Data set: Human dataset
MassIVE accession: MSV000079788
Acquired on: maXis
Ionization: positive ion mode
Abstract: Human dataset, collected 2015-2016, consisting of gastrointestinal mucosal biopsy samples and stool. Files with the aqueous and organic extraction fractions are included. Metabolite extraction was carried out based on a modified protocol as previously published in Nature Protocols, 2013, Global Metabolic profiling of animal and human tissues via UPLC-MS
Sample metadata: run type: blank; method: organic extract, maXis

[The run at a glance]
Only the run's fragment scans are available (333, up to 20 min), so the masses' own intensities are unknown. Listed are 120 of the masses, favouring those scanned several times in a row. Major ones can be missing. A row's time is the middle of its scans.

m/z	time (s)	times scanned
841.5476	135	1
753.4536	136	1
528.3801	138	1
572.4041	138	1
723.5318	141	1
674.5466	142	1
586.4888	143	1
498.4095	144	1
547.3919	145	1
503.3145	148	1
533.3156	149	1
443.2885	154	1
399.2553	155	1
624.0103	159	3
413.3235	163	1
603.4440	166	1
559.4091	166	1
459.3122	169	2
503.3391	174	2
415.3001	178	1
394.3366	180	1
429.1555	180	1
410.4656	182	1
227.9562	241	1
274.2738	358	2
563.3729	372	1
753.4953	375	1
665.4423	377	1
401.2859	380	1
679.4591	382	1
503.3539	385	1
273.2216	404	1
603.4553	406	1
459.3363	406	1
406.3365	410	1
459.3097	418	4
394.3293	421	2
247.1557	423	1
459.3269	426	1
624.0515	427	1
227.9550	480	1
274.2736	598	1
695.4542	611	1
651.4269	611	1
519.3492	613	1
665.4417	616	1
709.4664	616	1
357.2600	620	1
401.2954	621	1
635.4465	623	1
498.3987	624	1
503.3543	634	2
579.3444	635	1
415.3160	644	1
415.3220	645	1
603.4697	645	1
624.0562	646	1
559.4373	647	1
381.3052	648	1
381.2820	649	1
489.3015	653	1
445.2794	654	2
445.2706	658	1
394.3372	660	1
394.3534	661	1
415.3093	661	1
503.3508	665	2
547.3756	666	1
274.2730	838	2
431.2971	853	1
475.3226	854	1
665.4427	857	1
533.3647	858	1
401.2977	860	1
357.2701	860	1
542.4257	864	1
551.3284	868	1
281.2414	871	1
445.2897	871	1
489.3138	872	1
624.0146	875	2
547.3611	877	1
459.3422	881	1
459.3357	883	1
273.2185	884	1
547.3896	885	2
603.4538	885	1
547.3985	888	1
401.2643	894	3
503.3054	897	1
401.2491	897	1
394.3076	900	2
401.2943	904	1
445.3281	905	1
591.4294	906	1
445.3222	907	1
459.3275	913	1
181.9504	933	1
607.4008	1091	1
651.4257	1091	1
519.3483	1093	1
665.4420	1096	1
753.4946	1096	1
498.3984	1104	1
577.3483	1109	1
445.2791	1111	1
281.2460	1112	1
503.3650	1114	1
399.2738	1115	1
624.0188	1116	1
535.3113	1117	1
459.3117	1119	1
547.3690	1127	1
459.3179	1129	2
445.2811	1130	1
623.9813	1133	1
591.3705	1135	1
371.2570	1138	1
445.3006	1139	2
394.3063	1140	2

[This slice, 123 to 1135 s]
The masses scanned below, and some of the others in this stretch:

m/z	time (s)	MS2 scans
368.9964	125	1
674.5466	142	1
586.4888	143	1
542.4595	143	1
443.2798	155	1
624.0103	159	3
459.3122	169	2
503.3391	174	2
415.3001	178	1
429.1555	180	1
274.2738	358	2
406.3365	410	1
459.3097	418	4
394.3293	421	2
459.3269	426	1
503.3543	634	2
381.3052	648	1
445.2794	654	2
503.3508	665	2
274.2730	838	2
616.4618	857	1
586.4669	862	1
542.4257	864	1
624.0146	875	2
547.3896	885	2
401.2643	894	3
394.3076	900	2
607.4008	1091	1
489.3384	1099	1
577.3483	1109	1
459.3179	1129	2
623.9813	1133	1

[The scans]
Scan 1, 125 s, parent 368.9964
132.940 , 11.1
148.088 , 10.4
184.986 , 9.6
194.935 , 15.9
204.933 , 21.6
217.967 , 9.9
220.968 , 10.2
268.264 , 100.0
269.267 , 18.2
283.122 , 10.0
No annotation.

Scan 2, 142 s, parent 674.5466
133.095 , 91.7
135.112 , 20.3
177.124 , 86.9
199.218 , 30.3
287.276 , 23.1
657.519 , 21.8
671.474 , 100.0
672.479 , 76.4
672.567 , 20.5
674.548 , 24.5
Losses from the precursor: NH3 to 657.519.

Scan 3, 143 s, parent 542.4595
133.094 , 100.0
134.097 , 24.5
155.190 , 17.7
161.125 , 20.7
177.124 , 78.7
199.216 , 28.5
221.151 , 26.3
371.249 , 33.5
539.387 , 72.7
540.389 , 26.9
No annotation.

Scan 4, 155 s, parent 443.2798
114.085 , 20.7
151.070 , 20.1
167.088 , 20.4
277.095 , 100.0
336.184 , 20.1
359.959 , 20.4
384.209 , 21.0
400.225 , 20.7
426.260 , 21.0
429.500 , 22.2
Losses from the precursor: C3H9N to 384.209.

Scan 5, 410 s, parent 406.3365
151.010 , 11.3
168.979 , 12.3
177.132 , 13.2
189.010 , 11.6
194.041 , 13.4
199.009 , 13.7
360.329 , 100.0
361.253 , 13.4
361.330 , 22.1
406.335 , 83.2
Losses from the precursor: CH2O2 to 360.329.

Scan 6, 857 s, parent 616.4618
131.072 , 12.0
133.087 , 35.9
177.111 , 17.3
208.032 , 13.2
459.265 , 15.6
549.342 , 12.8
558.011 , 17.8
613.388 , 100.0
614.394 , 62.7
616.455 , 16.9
Tentative composition C30H66NO11+. Much of the strong signal is not assigned to this ion.

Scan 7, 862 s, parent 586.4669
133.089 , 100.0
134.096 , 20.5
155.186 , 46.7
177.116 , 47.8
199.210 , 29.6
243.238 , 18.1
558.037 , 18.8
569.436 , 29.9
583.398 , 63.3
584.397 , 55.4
Tentative composition C33H64NO7+. Much of the strong signal is not assigned to this ion.

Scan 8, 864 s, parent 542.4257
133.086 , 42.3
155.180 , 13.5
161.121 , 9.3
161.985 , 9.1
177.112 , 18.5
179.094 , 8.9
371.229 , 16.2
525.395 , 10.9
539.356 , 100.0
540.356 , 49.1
Tentative composition C27H60NO9+. Much of the strong signal is not assigned to this ion.

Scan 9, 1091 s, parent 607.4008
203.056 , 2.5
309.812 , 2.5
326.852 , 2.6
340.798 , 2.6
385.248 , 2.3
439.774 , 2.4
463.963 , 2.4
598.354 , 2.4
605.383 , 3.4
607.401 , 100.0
Tentative composition C29H60NaO11+. This ion alone may not settle the call.

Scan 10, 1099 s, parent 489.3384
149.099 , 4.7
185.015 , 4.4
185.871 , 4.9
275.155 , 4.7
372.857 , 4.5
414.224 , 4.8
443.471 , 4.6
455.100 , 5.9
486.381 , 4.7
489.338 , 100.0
Tentative composition C24H50NaO8+. This ion alone may not settle the call.

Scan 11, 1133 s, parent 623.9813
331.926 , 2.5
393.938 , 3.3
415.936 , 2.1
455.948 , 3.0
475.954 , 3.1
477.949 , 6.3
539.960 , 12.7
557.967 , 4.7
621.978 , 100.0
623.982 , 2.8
Likely inorganic or metal-containing ion.

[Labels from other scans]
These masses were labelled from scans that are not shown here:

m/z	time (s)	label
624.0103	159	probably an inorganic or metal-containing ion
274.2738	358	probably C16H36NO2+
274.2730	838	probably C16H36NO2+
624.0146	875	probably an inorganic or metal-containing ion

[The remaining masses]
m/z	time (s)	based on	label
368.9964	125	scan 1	unknown
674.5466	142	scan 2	unknown
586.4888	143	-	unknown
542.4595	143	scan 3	unknown
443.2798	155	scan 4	unknown
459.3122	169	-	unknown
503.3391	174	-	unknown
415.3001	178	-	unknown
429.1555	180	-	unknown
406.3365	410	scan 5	unknown
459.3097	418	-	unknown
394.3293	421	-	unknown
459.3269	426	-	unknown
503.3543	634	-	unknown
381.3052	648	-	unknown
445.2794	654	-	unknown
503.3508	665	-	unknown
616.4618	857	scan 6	tentatively C30H66NO11+ (the spectrum may be mixed)
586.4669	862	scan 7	tentatively C33H64NO7+ (the spectrum may be mixed)
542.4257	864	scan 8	tentatively C27H60NO9+ (the spectrum may be mixed)
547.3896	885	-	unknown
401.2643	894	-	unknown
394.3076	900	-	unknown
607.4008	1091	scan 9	tentatively C29H60NaO11+
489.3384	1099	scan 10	tentatively C24H50NaO8+
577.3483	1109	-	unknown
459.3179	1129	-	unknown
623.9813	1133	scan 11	probably an inorganic or metal-containing ion